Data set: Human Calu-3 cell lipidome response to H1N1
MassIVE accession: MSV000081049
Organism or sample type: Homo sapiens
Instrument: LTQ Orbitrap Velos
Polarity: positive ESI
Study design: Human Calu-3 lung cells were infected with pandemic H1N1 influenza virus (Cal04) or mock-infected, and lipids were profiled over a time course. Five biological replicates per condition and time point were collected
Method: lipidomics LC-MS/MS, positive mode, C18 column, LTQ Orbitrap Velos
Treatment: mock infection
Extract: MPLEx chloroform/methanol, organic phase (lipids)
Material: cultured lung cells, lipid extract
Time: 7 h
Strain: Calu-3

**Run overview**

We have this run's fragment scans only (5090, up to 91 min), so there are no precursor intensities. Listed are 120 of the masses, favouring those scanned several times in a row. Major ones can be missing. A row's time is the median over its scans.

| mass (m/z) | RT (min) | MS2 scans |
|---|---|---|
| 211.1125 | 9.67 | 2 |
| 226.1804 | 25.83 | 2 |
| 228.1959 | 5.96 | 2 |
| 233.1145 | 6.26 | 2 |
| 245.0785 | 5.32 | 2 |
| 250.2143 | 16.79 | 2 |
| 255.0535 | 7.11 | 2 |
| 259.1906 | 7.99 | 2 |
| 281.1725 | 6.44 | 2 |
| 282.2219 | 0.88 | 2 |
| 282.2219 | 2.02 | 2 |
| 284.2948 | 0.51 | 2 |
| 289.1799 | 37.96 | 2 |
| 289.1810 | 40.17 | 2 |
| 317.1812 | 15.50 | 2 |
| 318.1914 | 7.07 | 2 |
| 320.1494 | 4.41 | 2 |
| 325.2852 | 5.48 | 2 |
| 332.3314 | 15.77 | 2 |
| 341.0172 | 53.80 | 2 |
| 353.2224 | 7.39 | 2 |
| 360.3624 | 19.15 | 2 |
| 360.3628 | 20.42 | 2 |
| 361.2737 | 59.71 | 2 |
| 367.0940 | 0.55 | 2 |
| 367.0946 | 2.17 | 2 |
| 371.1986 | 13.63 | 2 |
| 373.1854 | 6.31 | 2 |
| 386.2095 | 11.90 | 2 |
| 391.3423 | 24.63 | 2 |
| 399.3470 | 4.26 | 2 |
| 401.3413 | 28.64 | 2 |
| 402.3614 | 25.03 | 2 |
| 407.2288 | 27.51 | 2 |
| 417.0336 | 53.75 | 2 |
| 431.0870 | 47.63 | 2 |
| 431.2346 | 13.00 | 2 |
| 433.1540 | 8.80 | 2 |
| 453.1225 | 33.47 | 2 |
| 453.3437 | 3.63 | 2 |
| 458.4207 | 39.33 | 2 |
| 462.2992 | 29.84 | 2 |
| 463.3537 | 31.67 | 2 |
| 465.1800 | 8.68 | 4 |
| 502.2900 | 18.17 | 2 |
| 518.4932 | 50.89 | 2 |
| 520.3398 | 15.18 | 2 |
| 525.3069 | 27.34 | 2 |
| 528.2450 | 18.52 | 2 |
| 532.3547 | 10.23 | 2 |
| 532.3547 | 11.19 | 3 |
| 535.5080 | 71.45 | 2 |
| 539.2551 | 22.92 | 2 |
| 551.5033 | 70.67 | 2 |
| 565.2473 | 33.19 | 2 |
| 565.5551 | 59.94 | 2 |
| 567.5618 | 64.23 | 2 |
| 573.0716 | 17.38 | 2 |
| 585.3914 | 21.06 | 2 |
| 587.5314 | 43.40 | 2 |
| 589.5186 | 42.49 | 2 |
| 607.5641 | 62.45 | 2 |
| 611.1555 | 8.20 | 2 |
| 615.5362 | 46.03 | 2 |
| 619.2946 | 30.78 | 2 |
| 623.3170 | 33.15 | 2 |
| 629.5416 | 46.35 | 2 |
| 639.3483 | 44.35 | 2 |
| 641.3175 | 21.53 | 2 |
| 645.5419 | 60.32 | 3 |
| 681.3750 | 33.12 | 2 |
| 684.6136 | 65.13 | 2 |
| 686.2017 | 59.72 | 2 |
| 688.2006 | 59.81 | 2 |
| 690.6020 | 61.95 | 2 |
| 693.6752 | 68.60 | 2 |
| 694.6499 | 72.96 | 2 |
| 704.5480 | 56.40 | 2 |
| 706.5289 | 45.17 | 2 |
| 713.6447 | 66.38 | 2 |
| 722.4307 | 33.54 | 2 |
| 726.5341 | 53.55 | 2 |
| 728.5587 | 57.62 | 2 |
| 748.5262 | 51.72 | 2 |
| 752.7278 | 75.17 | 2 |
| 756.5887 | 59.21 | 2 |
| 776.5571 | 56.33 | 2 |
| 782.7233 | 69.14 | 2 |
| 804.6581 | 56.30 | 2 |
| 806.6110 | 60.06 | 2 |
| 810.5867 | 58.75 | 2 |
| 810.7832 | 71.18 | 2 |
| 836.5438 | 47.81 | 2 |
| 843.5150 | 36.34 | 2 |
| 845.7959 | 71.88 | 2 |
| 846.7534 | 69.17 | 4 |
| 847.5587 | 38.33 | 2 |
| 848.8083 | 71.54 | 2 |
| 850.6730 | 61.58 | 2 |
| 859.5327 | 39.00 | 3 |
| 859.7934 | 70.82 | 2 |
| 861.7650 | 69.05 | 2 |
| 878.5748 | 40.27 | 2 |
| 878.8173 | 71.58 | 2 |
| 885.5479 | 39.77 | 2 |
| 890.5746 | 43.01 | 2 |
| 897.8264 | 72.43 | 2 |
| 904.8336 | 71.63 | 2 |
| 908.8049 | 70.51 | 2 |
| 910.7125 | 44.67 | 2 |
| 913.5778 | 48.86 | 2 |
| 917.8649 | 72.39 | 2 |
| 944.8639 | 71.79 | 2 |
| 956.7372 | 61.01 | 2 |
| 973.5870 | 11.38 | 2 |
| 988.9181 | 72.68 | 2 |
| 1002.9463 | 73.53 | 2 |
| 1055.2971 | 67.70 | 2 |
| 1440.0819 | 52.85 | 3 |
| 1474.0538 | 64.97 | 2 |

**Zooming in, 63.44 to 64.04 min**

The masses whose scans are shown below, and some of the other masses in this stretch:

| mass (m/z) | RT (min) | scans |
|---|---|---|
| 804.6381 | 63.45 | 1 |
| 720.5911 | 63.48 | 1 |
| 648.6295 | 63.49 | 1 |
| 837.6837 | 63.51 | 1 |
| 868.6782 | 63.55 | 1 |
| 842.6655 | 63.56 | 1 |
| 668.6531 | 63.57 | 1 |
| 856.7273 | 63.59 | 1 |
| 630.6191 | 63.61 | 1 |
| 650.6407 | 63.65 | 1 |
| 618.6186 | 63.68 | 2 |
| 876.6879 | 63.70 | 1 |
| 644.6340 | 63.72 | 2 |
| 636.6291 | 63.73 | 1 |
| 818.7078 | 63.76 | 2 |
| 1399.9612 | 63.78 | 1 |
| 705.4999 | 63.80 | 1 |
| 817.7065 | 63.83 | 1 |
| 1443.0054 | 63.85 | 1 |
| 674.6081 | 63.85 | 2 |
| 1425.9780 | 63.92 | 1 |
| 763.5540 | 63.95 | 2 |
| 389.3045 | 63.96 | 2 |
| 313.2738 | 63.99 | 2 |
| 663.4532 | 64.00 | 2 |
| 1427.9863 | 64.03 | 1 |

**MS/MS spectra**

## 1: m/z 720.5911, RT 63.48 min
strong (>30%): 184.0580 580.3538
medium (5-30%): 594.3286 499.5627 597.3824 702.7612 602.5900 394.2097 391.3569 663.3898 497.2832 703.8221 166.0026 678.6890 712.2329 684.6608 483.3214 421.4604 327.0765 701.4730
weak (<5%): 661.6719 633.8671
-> Best ion formula, uncertain: C40H83NO7P+.

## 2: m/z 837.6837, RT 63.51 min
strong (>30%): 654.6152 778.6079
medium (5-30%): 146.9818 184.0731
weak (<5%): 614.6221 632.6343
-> Likely the lipid SM 42:1;O2 (C47H95N2O6P, [M+Na]+).
Peak formulas, by exact mass:
- 146.9818: C2H5NaO4P+
- 778.6079: C44H86NNaO6P+

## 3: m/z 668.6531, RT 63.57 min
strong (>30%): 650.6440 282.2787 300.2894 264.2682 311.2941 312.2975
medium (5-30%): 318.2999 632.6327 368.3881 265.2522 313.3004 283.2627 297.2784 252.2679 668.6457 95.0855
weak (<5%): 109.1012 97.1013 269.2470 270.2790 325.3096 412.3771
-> Likely the lipid Cer 42:0;O3 (C42H85NO4, [M+H]+).
Peak formulas, by exact mass:
- 95.0855: C7H11+
- 109.1012: C8H13+
- 252.2679: C17H34N+
- 264.2682: C18H34N+
- 265.2522: C18H33O+
- 282.2787: C18H36NO+
- 283.2627: C18H35O2+
- 297.2784: C19H37O2+
- 300.2894: C18H38NO2+
- 311.2941: C20H39O2+
- 318.2999: C18H40NO3+
- 368.3881: C24H50NO+
- 632.6327: C42H82NO2+
- 650.6440: C42H84NO3+

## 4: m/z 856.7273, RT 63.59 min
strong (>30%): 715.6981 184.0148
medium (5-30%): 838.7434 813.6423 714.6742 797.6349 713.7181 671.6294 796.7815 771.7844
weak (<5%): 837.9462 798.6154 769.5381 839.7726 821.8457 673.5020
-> Best ion formula, uncertain: C49H99N3O6P+. This ion alone may not settle the call.

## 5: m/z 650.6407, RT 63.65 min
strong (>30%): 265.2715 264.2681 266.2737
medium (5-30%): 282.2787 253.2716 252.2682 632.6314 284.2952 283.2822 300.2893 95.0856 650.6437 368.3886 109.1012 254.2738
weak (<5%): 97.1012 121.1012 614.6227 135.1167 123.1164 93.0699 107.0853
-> Best ion formula, uncertain: C42H84NO3+. A better scan would help confirm this.
Peak formulas, by exact mass:
- 95.0856: C7H11+
- 97.1012: C7H13+
- 109.1012: C8H13+
- 121.1012: C9H13+
- 252.2682: C17H34N+
- 264.2681: C18H34N+
- 282.2787: C18H36NO+
- 284.2952: C18H38NO+
- 300.2893: C18H38NO2+
- 368.3886: C24H50NO+
- 632.6314: C42H82NO2+
- 650.6437: C42H84NO3+ precursor

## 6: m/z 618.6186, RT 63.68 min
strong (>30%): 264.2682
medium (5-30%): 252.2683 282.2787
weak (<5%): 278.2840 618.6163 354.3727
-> The ion is C41H80NO2+.
Peak formulas, by exact mass:
- 252.2683: C17H34N+
- 264.2682: C18H34N+
- 278.2840: C19H36N+
- 282.2787: C18H36NO+
- 618.6163: C41H80NO2+ precursor

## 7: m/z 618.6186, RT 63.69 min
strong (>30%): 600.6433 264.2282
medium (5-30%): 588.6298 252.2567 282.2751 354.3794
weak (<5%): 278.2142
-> The ion is C41H80NO2+. A better scan would help confirm this. Much of the strong signal is not assigned to this ion.

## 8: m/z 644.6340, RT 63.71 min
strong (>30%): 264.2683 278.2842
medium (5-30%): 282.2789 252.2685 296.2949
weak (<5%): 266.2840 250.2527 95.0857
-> Cer 43:2;O2, C43H83NO3, [M+H-H2O]+; ceramide by its class-specific fragments. Sum composition; the individual chains are not resolved.
Peak formulas, by exact mass:
- 252.2685: C17H34N+
- 264.2683: C18H34N+
- 266.2840: C18H36N+
- 278.2842: C19H36N+
- 282.2789: C18H36NO+
- 296.2949: C19H38NO+

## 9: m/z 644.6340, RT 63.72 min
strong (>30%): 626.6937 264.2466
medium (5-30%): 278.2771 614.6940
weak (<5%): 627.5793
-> The ion is C43H82NO2+. A better scan would help confirm this. Much of the strong signal is not assigned to this ion.

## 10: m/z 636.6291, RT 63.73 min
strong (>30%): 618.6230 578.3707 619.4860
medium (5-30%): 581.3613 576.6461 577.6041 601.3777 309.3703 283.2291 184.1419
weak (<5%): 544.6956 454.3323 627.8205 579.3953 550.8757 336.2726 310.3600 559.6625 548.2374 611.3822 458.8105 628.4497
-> Best ion formula, uncertain: C41H82NO3+.

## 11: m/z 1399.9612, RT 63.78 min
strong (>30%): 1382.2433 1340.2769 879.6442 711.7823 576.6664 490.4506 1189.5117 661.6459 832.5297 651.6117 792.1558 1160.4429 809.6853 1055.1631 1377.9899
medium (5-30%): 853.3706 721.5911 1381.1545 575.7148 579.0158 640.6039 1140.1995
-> Best ion formula, uncertain: C77H141O17P2+. This ion alone may not settle the call. Much of the strong signal is not assigned to this ion.

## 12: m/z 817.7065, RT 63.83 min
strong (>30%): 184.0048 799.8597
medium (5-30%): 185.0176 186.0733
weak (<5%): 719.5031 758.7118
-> Best ion formula, uncertain: C47H96N2O6P+. The selected precursor is its M+2 isotope peak.

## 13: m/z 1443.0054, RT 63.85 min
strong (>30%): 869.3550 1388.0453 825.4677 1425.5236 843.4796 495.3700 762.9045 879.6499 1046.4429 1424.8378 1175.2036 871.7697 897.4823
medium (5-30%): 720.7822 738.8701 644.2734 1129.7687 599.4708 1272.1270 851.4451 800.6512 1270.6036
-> Best ion formula, uncertain: C79H146NO17P2+. Much of the strong signal is not assigned to this ion.

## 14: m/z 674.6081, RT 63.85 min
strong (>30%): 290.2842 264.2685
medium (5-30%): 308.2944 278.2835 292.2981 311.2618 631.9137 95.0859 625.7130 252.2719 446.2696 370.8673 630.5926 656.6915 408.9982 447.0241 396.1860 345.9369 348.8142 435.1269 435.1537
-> Candidate ion formulas, none certain: C43H80NO4+ 0.58. If C43H80NO4+: fragment formulas: 308.2944 C20H38NO+, 290.2842 C20H36N+, 278.2835 C19H36N+, 264.2685 C18H34N+, 95.0859 C7H11+.

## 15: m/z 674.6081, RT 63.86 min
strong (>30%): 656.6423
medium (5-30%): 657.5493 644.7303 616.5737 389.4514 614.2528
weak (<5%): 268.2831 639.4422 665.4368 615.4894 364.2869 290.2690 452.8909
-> Best ion formula, uncertain: C43H80NO4+. A better scan would help confirm this. Much of the strong signal is not assigned to this ion.

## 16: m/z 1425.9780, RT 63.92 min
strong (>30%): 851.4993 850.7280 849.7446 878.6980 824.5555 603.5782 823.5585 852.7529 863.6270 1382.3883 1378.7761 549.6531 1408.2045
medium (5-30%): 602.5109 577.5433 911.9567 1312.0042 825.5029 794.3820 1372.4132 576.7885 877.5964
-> Best ion formula, uncertain: C79H143O17P2+. This ion alone may not settle the call. Much of the strong signal is not assigned to this ion.

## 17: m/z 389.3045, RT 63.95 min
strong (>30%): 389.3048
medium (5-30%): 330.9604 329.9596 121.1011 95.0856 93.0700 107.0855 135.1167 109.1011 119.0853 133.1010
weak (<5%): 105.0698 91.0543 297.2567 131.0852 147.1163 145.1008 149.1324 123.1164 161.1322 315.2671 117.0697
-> The ion is C25H41O3+.
Peak formulas, by exact mass:
- 91.0543: C7H7+
- 93.0700: C7H9+
- 95.0856: C7H11+
- 105.0698: C8H9+
- 107.0855: C8H11+
- 109.1011: C8H13+
- 117.0697: C9H9+
- 119.0853: C9H11+
- 121.1011: C9H13+
- 123.1164: C9H15+
- 131.0852: C10H11+
- 133.1010: C10H13+
- 135.1167: C10H15+
- 145.1008: C11H13+
- 147.1163: C11H15+
- 149.1324: C11H17+
- 161.1322: C12H17+
- 297.2567: C22H33+
- 315.2671: C22H35O+
- 389.3048: C25H41O3+ precursor

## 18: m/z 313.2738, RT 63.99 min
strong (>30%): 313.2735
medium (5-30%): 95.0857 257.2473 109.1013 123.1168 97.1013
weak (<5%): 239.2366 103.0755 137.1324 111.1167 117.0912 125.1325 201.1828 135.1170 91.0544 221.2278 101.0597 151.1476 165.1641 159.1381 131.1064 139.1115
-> Likely the lipid MG 16:0 (C19H38O4, [M+H-H2O]+).
Peak formulas, by exact mass:
- 91.0544: C7H7+
- 95.0857: C7H11+
- 97.1013: C7H13+
- 103.0755: C5H11O2+
- 109.1013: C8H13+
- 111.1167: C8H15+
- 117.0912: C6H13O2+
- 123.1168: C9H15+
- 125.1325: C9H17+
- 135.1170: C10H15+
- 137.1324: C10H17+
- 239.2366: C16H31O+
- 257.2473: C16H33O2+
- 313.2735: C19H37O3+ precursor

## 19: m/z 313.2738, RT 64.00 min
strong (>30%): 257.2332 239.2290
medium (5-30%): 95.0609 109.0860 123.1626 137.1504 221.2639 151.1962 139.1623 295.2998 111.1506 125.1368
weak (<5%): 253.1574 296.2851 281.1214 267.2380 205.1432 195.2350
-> Best ion formula, uncertain: C19H37O3+. A better scan would help confirm this. Much of the strong signal is not assigned to this ion.

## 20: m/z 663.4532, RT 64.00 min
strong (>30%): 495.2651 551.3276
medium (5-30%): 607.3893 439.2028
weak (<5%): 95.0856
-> Likely Tris(2,4-di-tert-butylphenyl)phosphate, CC(C)(C)c1ccc(OP(=O)(Oc2ccc(C(C)(C)C)cc2C(C)(C)C)Oc2ccc(C(C)(C)C)cc2C(C)(C)C)c(C(C)(C)C)c1 (C42H63O4P, [M+H]+).
Structure candidates for C42H63O4P [M+H]+, most likely first:
- Tris(2,4-di-tert-butylphenyl)phosphate, CC(C)(C)c1ccc(OP(=O)(Oc2ccc(C(C)(C)C)cc2C(C)(C)C)Oc2ccc(C(C)(C)C)cc2C(C)(C)C)c(C(C)(C)C)c1, p=80%
- tris(3,5-ditert-butylphenyl) phosphate, CC(C)(C)c1cc(OP(=O)(Oc2cc(C(C)(C)C)cc(C(C)(C)C)c2)Oc2cc(C(C)(C)C)cc(C(C)(C)C)c2)cc(C(C)(C)C)c1, p=4%
- not listed, p=16%
Peak formulas, by exact mass:
- 439.2028: C26H32O4P+
- 495.2651: C30H40O4P+
- 551.3276: C34H48O4P+
- 607.3893: C38H56O4P+

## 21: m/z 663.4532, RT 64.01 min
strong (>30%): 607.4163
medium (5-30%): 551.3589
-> The ion is C42H64O4P+. A better scan would help confirm this. Much of the strong signal is not assigned to this ion.

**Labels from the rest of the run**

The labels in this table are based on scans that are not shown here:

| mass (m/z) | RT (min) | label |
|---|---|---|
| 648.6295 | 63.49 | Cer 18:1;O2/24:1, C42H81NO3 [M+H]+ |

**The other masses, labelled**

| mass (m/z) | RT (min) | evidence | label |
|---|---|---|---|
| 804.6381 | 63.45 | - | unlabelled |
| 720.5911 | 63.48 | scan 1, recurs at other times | tentatively C40H83NO7P+ (perhaps background, or a peak's tail) |
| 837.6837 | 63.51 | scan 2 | likely SM 42:1;O2, C47H95N2O6P [M+Na]+ |
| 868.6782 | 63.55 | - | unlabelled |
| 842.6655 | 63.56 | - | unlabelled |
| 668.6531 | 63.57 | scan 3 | likely Cer 42:0;O3, C42H85NO4 [M+H]+ |
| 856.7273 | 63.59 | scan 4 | tentatively C49H99N3O6P+ |
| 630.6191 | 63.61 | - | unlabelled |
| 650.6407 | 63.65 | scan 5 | tentatively C42H84NO3+ |
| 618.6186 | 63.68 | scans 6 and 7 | C41H80NO2+ |
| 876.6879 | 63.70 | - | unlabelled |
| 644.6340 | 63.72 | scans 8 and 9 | Cer 43:2;O2, C43H83NO3 [M+H-H2O]+ |
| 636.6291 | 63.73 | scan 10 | tentatively C41H82NO3+ |
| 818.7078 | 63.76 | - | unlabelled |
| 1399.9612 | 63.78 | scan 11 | tentatively C77H141O17P2+ (the spectrum may be mixed) |
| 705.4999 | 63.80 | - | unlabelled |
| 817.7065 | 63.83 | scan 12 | perhaps an isotope peak of C47H96N2O6P+ |
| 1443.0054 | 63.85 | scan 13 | tentatively C79H146NO17P2+ (the spectrum may be mixed) |
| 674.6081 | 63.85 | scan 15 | tentatively C43H80NO4+ (the spectrum may be mixed) |
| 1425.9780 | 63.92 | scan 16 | tentatively C79H143O17P2+ (the spectrum may be mixed) |
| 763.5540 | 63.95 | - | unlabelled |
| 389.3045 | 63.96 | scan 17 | C25H41O3+ |
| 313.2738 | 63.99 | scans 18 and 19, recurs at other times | likely MG 16:0, C19H38O4 [M+H-H2O]+ (perhaps background, or a peak's tail) |
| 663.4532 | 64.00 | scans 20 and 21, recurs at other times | likely Tris(2,4-di-tert-butylphenyl)phosphate, C42H63O4P [M+H]+, usually a lab contaminant (perhaps background, or a peak's tail) |
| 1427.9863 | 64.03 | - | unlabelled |